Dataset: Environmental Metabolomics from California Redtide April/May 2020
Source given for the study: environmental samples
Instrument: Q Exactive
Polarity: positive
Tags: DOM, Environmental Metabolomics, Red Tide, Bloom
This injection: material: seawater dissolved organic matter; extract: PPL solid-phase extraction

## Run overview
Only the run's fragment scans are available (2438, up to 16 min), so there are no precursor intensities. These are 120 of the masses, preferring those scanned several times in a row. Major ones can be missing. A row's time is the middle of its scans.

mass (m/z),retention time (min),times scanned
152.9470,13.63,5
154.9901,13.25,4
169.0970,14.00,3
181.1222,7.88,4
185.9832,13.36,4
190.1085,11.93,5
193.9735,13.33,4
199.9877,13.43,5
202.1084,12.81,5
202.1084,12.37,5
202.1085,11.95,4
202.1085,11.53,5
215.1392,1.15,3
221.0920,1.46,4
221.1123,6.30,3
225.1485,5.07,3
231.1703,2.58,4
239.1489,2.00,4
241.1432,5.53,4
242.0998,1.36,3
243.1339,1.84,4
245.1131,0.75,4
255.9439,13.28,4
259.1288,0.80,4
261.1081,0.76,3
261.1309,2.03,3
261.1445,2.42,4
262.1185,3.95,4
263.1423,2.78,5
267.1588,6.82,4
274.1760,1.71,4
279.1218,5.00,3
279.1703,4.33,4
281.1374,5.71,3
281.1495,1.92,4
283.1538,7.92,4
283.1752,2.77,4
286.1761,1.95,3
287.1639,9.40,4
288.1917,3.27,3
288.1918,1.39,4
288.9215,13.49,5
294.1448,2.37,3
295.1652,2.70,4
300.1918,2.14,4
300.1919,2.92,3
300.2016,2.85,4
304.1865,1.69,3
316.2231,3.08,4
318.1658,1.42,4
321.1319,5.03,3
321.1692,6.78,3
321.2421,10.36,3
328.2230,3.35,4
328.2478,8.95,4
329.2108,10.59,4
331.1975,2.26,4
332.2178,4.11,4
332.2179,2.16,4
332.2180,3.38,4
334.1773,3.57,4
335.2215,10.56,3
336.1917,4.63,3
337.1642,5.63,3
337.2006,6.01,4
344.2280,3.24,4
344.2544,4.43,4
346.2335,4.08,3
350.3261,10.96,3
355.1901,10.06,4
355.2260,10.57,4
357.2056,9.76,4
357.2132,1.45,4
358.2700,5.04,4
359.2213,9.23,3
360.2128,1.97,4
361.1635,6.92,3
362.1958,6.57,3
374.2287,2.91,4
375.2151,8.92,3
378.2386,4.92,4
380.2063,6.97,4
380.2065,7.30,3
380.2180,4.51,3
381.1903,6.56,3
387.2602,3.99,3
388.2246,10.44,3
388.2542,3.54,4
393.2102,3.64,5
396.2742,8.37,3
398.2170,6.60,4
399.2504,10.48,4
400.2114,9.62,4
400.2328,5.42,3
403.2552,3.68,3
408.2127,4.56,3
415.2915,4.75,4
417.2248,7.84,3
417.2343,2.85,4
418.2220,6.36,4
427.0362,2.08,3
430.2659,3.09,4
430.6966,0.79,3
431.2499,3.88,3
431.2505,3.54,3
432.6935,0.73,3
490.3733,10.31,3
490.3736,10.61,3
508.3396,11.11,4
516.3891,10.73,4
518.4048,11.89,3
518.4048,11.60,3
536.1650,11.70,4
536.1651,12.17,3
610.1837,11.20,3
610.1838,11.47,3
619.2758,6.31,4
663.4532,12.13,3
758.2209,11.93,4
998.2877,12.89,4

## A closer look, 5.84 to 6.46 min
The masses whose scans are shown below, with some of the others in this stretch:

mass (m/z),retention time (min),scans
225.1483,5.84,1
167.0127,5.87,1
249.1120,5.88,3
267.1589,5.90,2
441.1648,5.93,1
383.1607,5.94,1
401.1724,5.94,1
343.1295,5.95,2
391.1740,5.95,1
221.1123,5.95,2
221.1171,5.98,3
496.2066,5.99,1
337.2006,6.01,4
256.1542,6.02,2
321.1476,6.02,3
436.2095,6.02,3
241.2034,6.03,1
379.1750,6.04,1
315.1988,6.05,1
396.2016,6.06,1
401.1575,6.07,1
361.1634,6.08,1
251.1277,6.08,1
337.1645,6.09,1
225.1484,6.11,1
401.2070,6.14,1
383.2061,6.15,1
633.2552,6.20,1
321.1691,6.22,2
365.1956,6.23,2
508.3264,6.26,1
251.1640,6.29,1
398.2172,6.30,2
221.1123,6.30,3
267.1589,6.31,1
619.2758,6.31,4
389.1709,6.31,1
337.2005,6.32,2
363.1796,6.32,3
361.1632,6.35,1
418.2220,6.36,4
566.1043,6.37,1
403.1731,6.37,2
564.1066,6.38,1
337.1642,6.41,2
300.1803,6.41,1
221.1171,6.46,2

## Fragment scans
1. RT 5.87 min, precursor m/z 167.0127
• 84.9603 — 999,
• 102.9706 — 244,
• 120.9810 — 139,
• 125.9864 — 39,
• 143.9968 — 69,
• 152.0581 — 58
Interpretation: Reads as inorganic or metal-containing ion. Confidence 0.80.

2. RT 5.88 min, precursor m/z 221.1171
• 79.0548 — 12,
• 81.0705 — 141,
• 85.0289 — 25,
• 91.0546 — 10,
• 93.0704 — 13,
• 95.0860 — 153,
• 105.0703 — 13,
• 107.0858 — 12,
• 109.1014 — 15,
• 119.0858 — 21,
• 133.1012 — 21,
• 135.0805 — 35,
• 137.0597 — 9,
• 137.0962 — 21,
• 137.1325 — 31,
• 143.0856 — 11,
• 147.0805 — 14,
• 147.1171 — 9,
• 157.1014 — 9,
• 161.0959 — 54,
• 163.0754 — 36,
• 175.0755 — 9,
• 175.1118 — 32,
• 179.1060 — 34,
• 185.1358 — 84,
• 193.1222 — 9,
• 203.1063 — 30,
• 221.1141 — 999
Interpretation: Precursor loses H2O to 203.1063, C2H2O to 179.1060, CH2O2 to 175.1118, C2H4O2 to 161.0959. By mass alone: 157.1014 C12H13+, 147.1171 C11H15+, 143.0856 C11H11+, 137.0962 C9H13O+, 135.0805 C9H11O+, 133.1012 C10H13+, 119.0858 C9H11+, 109.1014 C8H13+, 107.0858 C8H11+, 105.0703 C8H9+, 95.0860 C7H11+, 93.0704 C7H9+, 91.0546 C7H7+, 85.0289 C4H5O2+, 81.0705 C6H9+, 79.0548 C6H7+.

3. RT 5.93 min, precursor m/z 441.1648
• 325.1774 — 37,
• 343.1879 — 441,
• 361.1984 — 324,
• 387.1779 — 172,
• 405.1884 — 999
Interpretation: Ion C20H31ClNaO7+, likely [M+Na]+ of C20H31ClO7; structure open. Confidence 0.86.
Assigned peaks:
  405.1884 C20H30NaO7+ loss of HCl
  361.1984 C19H30NaO5+ loss of CHClO2
  343.1879 C19H28NaO4+ loss of CH3ClO3

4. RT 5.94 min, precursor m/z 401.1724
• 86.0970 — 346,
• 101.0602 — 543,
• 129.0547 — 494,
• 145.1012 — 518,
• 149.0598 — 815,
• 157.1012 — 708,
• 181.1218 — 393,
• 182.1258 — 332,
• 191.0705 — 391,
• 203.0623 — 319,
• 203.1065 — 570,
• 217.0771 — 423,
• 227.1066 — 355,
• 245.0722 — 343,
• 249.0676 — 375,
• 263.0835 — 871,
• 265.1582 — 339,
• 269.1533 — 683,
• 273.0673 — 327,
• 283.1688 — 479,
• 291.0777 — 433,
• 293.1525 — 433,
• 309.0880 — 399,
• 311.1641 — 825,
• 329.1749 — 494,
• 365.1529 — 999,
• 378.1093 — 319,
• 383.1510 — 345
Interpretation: Precursor loses 2 H2O to 365.1529. By mass alone: 157.1012 C12H13+, 145.1012 C11H13+, 129.0547 C6H9O3+, 101.0602 C5H9O2+, 86.0970 C5H12N+. Often a marker: 86.0970 (leucine or isoleucine immonium); isomers are possible.

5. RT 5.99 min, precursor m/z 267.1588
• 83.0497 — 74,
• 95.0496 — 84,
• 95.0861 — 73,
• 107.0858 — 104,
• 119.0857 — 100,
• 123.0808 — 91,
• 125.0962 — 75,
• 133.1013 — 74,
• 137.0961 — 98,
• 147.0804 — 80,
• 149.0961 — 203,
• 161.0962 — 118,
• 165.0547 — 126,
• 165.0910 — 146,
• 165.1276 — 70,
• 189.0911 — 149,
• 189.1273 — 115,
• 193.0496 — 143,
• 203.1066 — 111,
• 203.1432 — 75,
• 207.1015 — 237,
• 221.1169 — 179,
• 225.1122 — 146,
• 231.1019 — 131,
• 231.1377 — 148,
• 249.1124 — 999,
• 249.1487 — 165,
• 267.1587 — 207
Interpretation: The ion is C15H23O4+. Confidence 1.00.
Assigned peaks:
  267.1587 C15H23O4+ precursor
  249.1487 C15H21O3+ loss of H2O
  231.1377 C15H19O2+ loss of 2 H2O
  225.1122 C12H17O4+ loss of C3H6
  221.1169 C13H17O3+ loss of C2H6O
  207.1015 C12H15O3+ loss of C3H8O
  203.1432 C14H19O+ loss of CH2O2 + H2O
  203.1066 C13H15O2+
  189.1273 C13H17O+ loss of C2H6O3
  189.0911 C12H13O2+
  165.1276 C11H17O+
  165.0910 C10H13O2+
  165.0547 C9H9O3+
  161.0962 C11H13O+
  149.0961 C10H13O+
  147.0804 C10H11O+
  137.0961 C9H13O+
  133.1013 C10H13+
  125.0962 C8H13O+
  123.0808 C8H11O+
  119.0857 C9H11+
  107.0858 C8H11+
  95.0861 C7H11+
  95.0496 C6H7O+
  83.0497 C5H7O+

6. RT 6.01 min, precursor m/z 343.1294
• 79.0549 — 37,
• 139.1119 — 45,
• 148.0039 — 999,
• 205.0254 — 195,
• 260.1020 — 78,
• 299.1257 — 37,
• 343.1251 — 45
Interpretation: Ion C13H24N2NaO5S+, likely [M+Na]+ of C13H24N2O5S; structure open. Confidence 0.84.
Assigned peaks:
  205.0254 C4H10N2NaO4S+
  139.1119 C9H15O+
Candidates for C13H24N2O5S [M+Na]+, with the chance of each:
  CCCCCCC=CC(=O)NCC(=O)NCCS(=O)(=O)O (in silico), p=0.15
  something else, p=0.85

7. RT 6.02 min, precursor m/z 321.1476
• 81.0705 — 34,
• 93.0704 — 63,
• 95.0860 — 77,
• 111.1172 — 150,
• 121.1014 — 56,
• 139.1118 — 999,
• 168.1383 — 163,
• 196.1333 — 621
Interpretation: Comes out with scan 6, and together they fit one molecule, C13H24N2O5S, as [M+Na]+ there and [M+H]+ here. So this ion is probably C13H25N2O5S+.
Assigned peaks:
  196.1333 C11H18NO2+
  168.1383 C10H18NO+
  139.1118 C9H15O+
  121.1014 C9H13+
  111.1172 C8H15+
  95.0860 C7H11+
  93.0704 C7H9+
Candidates for C13H24N2O5S [M+H]+, with the chance of each:
  CCCCCCC=CC(=O)NCC(=O)NCCS(=O)(=O)O (in silico), p=0.14
  something else, p=0.86

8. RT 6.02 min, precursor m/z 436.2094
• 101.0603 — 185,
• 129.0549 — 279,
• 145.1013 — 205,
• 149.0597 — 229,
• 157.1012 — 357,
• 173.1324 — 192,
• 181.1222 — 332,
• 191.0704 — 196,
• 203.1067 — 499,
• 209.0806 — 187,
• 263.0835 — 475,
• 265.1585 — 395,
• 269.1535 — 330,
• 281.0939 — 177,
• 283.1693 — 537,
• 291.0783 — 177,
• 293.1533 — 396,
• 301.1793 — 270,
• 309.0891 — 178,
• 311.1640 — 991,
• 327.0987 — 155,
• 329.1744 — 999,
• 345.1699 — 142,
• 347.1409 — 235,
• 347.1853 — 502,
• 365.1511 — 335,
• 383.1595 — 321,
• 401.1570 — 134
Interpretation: Probably not a sample metabolite as such: calcium adduct ion, CaC17H36N2O8+. Confidence 0.63.

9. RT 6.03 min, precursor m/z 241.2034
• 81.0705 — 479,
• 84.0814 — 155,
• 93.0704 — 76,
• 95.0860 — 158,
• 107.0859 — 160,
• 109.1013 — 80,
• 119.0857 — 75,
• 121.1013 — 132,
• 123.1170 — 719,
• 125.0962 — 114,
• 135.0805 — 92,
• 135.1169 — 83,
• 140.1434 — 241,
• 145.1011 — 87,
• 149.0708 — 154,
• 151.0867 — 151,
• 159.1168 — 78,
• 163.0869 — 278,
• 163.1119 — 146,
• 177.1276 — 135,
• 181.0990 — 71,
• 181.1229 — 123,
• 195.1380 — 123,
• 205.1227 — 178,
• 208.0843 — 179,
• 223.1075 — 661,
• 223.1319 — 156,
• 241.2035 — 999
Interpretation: By mass alone: 140.1434 C9H18N+, 84.0814 C5H10N+. Often a marker: 84.0814 (lysine or pipecolate immonium); isomers are possible.

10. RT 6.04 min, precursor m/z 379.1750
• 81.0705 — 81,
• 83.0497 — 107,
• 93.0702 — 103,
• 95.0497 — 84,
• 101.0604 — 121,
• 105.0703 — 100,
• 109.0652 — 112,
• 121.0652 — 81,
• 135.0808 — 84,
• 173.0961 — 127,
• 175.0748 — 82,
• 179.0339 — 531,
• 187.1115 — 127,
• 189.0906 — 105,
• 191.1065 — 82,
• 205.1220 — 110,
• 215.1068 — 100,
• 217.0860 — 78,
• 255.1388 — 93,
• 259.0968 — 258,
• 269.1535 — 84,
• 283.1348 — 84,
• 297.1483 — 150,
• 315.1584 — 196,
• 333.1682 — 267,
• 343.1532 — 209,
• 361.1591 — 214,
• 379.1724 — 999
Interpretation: By mass alone: 135.0808 C9H11O+, 121.0652 C8H9O+, 109.0652 C7H9O+, 105.0703 C8H9+, 101.0604 C5H9O2+, 95.0497 C6H7O+, 93.0702 C7H9+, 83.0497 C5H7O+, 81.0705 C6H9+.

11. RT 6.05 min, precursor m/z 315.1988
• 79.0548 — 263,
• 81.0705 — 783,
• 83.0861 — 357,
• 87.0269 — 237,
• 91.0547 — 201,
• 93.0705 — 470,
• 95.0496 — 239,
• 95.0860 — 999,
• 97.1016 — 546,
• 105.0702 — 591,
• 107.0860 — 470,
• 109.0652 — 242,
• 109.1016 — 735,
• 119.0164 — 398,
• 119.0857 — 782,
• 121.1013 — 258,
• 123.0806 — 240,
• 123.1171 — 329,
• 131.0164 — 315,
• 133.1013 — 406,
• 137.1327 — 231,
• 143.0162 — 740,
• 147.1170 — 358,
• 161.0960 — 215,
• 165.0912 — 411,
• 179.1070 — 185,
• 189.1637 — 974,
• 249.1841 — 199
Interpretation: Tentative formulas, best first: C17H31O3S+, score 0.64. Under C17H31O3S+: peaks explained: 189.1637 C14H21+, 179.1070 C11H15O2+, 165.0912 C10H13O2+, 161.0960 C11H13O+, 147.1170 C11H15+, 143.0162 C6H7O2S+, 137.1327 C10H17+, 133.1013 C10H13+, 131.0164 C5H7O2S+, 123.1171 C9H15+, 123.0806 C8H11O+, 121.1013 C9H13+, 119.0857 C9H11+, 119.0164 C4H7O2S+, 109.1016 C8H13+, 109.0652 C7H9O+, 107.0860 C8H11+, 105.0702 C8H9+, 97.1016 C7H13+, 95.0860 C7H11+, 95.0496 C6H7O+, 93.0705 C7H9+, 91.0547 C7H7+, 87.0269 C4H7S+, 83.0861 C6H11+, 81.0705 C6H9+, 79.0548 C6H7+.

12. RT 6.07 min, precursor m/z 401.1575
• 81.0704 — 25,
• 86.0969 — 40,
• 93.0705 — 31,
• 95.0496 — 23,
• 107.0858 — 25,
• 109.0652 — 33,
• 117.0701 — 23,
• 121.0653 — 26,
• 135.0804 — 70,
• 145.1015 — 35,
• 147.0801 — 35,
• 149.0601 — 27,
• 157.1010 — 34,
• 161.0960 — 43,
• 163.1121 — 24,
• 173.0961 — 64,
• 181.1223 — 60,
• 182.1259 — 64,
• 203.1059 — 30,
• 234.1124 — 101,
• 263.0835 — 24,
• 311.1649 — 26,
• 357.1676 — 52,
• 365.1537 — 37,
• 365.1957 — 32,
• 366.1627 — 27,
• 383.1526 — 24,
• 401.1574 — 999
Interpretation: Precursor loses CO2 to 357.1676. By mass alone: 163.1121 C11H15O+, 157.1010 C12H13+, 145.1015 C11H13+, 135.0804 C9H11O+, 121.0653 C8H9O+, 117.0701 C9H9+, 109.0652 C7H9O+, 107.0858 C8H11+, 95.0496 C6H7O+, 93.0705 C7H9+, 86.0969 C5H12N+, 81.0704 C6H9+. Often a marker: 86.0969 (leucine or isoleucine immonium); isomers are possible.

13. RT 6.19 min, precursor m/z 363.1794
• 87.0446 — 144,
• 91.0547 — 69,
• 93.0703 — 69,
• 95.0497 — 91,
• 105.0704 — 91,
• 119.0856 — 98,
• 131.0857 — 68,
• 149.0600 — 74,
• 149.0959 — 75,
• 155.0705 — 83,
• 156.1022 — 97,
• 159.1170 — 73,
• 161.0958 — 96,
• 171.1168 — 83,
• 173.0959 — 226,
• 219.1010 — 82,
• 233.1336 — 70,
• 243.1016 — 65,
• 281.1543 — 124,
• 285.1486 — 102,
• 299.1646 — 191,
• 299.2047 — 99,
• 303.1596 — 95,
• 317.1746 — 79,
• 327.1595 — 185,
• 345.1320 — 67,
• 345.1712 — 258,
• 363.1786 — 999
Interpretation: Ion C20H27O6+, likely [M+H]+ of C20H26O6; structure open. Confidence 0.84.
Assigned peaks:
  363.1786 C20H27O6+ precursor
  345.1712 C20H25O5+ loss of H2O
  327.1595 C20H23O4+ loss of 2 H2O
  317.1746 C19H25O4+ loss of CH2O2
  303.1596 C18H23O4+ loss of C2H4O2
  299.1646 C19H23O3+ loss of CH2O2 + H2O
  285.1486 C18H21O3+ loss of C2H6O3
  281.1543 C19H21O2+
  243.1016 C15H15O3+
  233.1336 C18H17+
  219.1010 C13H15O3+
  173.0959 C12H13O+
  171.1168 C13H15+
  161.0958 C11H13O+
  159.1170 C12H15+
  155.0705 C8H11O3+
  149.0959 C10H13O+
  149.0600 C9H9O2+
  131.0857 C10H11+
  119.0856 C9H11+
  105.0704 C8H9+
  95.0497 C6H7O+
  93.0703 C7H9+
  91.0547 C7H7+
  87.0446 C4H7O2+

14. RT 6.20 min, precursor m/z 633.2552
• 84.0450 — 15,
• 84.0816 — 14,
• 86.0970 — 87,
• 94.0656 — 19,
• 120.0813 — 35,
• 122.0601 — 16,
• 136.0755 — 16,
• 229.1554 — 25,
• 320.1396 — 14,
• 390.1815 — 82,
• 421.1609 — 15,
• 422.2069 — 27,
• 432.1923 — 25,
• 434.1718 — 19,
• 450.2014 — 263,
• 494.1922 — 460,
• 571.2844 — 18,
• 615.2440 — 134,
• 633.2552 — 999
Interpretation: Tentative composition C33H37N4O9+. Confidence 0.79.
Assigned peaks:
  633.2552 C33H37N4O9+ precursor
  615.2440 C33H35N4O8+ loss of H2O
  494.1922 C26H28N3O7+
  450.2014 C25H28N3O5+
  434.1718 C24H24N3O5+
  432.1923 C25H26N3O4+
  422.2069 C24H28N3O4+
  390.1815 C23H24N3O3+
  229.1554 C11H21N2O3+
  120.0813 C8H10N+
  94.0656 C6H8N+
  86.0970 C5H12N+

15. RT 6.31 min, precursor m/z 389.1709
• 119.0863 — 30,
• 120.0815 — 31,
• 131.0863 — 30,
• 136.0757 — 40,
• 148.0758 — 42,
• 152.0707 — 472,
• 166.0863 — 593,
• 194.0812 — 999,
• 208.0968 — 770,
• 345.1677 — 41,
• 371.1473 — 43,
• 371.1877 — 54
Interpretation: Ion C20H25N2O6+, likely [M+H]+ of C20H24N2O6; structure open. Confidence 0.85.
Assigned peaks:
  208.0968 C11H14NO3+
  194.0812 C10H12NO3+
  166.0863 C9H12NO2+
  152.0707 C8H10NO2+
  148.0758 C9H10NO+
  136.0757 C8H10NO+
Candidates for C20H24N2O6 [M+H]+, with the chance of each:
  COC(=O)CCc1c(Cc2[nH]c(C=O)c(C)c2CCC(=O)O)[nH]c(C=O)c1C, p=0.45
  something else, p=0.55

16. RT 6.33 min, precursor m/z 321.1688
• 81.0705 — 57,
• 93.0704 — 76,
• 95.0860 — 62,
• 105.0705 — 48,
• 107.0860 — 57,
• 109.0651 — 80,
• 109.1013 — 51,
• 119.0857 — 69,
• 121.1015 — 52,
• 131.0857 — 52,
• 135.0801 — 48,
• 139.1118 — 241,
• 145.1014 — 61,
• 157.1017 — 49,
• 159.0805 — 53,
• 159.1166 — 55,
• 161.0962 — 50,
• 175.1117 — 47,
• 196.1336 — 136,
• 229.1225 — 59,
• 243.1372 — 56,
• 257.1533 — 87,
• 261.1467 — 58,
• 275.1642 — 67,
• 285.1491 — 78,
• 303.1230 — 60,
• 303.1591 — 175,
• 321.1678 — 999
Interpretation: Precursor loses H2O to 303.1591, 2 H2O to 285.1491, CH2O2 to 275.1642, CH2O2 + H2O to 257.1533. By mass alone: 159.1166 C12H15+, 157.1017 C12H13+, 145.1014 C11H13+, 139.1118 C9H15O+, 131.0857 C10H11+, 121.1015 C9H13+, 119.0857 C9H11+, 109.1013 C8H13+, 109.0651 C7H9O+, 107.0860 C8H11+, 105.0705 C8H9+, 95.0860 C7H11+, 93.0704 C7H9+, 81.0705 C6H9+.

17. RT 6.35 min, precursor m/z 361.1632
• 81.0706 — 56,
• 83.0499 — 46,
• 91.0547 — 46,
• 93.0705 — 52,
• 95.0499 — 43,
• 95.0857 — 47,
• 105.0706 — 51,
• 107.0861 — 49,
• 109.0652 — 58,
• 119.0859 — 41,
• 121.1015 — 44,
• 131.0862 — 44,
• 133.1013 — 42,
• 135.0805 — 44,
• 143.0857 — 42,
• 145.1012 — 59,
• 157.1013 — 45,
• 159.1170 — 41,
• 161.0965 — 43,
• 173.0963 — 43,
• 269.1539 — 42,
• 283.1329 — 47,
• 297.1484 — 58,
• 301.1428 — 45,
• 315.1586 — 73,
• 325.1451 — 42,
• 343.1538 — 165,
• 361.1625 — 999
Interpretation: Tentative formulas, best first: C20H25O6+, score 0.89. Top candidate: [M+H]+ of C20H24O6. Under C20H25O6+: peaks explained: 343.1538 C20H23O5+, 325.1451 C20H21O4+, 315.1586 C19H23O4+, 301.1428 C18H21O4+, 297.1484 C19H21O3+, 283.1329 C18H19O3+, 269.1539 C18H21O2+, 173.0963 C12H13O+, 161.0965 C11H13O+, 159.1170 C12H15+, 157.1013 C12H13+, 145.1012 C11H13+, 143.0857 C11H11+, 135.0805 C9H11O+, 133.1013 C10H13+, 131.0862 C10H11+, 121.1015 C9H13+, 119.0859 C9H11+, 109.0652 C7H9O+, 107.0861 C8H11+, 105.0706 C8H9+, 95.0857 C7H11+, 95.0499 C6H7O+, 93.0705 C7H9+, 91.0547 C7H7+, 83.0499 C5H7O+, 81.0706 C6H9+. Precursor loses H2O to 343.1538, CH2O2 to 315.1586, C2H4O2 to 301.1428, CH2O2 + H2O to 297.1484.

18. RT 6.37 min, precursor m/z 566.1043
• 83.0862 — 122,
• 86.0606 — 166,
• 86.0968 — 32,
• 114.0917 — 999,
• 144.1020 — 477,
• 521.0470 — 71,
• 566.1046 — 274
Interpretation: By mass alone: 144.1020 C7H14NO2+, 114.0917 C6H12NO+, 86.0606 C4H8NO+, 83.0862 C6H11+.

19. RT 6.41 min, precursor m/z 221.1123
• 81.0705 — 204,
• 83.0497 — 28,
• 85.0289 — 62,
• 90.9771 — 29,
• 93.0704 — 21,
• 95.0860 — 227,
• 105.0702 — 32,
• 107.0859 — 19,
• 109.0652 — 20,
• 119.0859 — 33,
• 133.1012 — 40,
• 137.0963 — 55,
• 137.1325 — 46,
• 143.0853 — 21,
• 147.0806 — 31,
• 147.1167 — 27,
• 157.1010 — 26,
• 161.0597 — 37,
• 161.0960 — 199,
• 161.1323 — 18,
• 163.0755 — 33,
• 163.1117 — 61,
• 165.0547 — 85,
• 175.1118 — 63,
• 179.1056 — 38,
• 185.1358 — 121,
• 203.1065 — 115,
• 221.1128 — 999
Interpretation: Precursor loses HCl to 185.1358. By mass alone: 161.1323 C12H17+, 157.1010 C12H13+, 147.1167 C11H15+, 143.0853 C11H11+, 133.1012 C10H13+, 119.0859 C9H11+, 107.0859 C8H11+, 105.0702 C8H9+, 95.0860 C7H11+, 93.0704 C7H9+, 85.0289 C4H5O2+, 83.0497 C5H7O+, 81.0705 C6H9+.

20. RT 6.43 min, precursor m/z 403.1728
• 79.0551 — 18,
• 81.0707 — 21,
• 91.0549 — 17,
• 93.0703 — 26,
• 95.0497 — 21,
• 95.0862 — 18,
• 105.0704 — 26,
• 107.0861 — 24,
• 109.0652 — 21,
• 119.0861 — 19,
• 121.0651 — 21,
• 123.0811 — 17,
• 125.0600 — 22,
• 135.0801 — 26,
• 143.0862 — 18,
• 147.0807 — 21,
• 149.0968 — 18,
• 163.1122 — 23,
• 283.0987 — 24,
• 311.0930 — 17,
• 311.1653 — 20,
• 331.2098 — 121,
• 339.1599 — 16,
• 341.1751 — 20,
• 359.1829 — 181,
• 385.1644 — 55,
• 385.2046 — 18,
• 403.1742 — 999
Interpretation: Ion C20H28NaO7+, likely [M+Na]+ of C20H28O7; structure open. Confidence 0.80.
Assigned peaks:
  403.1742 C20H28NaO7+ precursor
  385.1644 C20H26NaO6+ loss of H2O
  359.1829 C19H28NaO5+ loss of CO2
  311.1653 C20H23O3+
  163.1122 C11H15O+
  149.0968 C10H13O+
  147.0807 C10H11O+
  143.0862 C11H11+
  135.0801 C9H11O+
  125.0600 C7H9O2+
  123.0811 C8H11O+
  121.0651 C8H9O+
  119.0861 C9H11+
  109.0652 C7H9O+
  107.0861 C8H11+
  105.0704 C8H9+
  95.0862 C7H11+
  95.0497 C6H7O+
  93.0703 C7H9+
  91.0549 C7H7+
  81.0707 C6H9+
  79.0551 C6H7+

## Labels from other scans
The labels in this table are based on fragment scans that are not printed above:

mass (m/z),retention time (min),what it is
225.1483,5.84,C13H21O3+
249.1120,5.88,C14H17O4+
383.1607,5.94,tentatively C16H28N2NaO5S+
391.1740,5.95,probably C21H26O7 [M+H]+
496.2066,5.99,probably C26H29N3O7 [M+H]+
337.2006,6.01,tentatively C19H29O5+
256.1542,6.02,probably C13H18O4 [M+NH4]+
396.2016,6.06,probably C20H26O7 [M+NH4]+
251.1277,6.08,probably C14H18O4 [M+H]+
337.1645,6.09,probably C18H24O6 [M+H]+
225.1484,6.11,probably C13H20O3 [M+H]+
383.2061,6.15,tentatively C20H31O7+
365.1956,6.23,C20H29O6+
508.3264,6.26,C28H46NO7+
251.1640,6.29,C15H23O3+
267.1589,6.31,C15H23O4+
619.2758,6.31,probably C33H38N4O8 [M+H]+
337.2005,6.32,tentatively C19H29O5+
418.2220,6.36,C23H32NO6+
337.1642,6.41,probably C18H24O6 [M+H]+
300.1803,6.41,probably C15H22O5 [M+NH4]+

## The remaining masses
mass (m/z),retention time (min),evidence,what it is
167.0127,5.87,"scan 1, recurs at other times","probably an inorganic or metal-containing ion (perhaps background, or a peak's tail)"
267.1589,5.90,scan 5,C15H23O4+
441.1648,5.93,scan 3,probably C20H31ClO7 [M+Na]+
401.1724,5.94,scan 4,unknown
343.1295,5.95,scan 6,probably C13H24N2O5S [M+Na]+
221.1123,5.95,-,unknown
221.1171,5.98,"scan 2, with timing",probably [M+H-H2O]+ of the molecule that gives 256.1542 (C13H18O4)
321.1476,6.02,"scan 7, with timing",probably [M+H]+ of the molecule that gives 343.1295 (C13H24N2O5S)
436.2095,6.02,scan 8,probably a calcium adduct ion
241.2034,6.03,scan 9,unknown
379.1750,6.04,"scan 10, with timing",probably [M+H]+ of the molecule that gives 396.2016 (C20H26O7)
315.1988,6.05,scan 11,unknown
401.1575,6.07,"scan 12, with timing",probably [M+Na]+ of the molecule that gives 396.2016 (C20H26O7)
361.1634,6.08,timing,probably [M+H-H2O]+ of the molecule that gives 396.2016 (C20H26O7)
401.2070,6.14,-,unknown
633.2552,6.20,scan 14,tentatively C33H37N4O9+
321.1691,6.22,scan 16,unknown
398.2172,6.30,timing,probably [M+NH4]+ of the molecule that gives 403.1731 (C20H28O7)
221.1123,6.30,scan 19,unknown
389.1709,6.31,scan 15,probably C20H24N2O6 [M+H]+
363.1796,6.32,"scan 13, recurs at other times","probably C20H26O6 [M+H]+ (perhaps background, or a peak's tail)"
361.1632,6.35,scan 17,unknown
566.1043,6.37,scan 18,unknown
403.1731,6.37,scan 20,probably C20H28O7 [M+Na]+
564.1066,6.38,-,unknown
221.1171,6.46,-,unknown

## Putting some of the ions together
- At 5.95 min, 2 masses probably come from one molecule, C13H24N2O5S: 343.1295 [M+Na]+ and 321.1476 [M+H]+.
- At 6.02 min, 2 masses probably come from one molecule, C13H18O4: 256.1542 [M+NH4]+ and 221.1171 [M+H-H2O]+.
- At 6.06 min, 4 masses probably come from one molecule, C20H26O7: 396.2016 [M+NH4]+, 379.1750 [M+H]+, 401.1575 [M+Na]+ and 361.1634 [M+H-H2O]+.
- At 6.37 min, 2 masses probably come from one molecule, C20H28O7: 403.1731 [M+Na]+ and 398.2172 [M+NH4]+.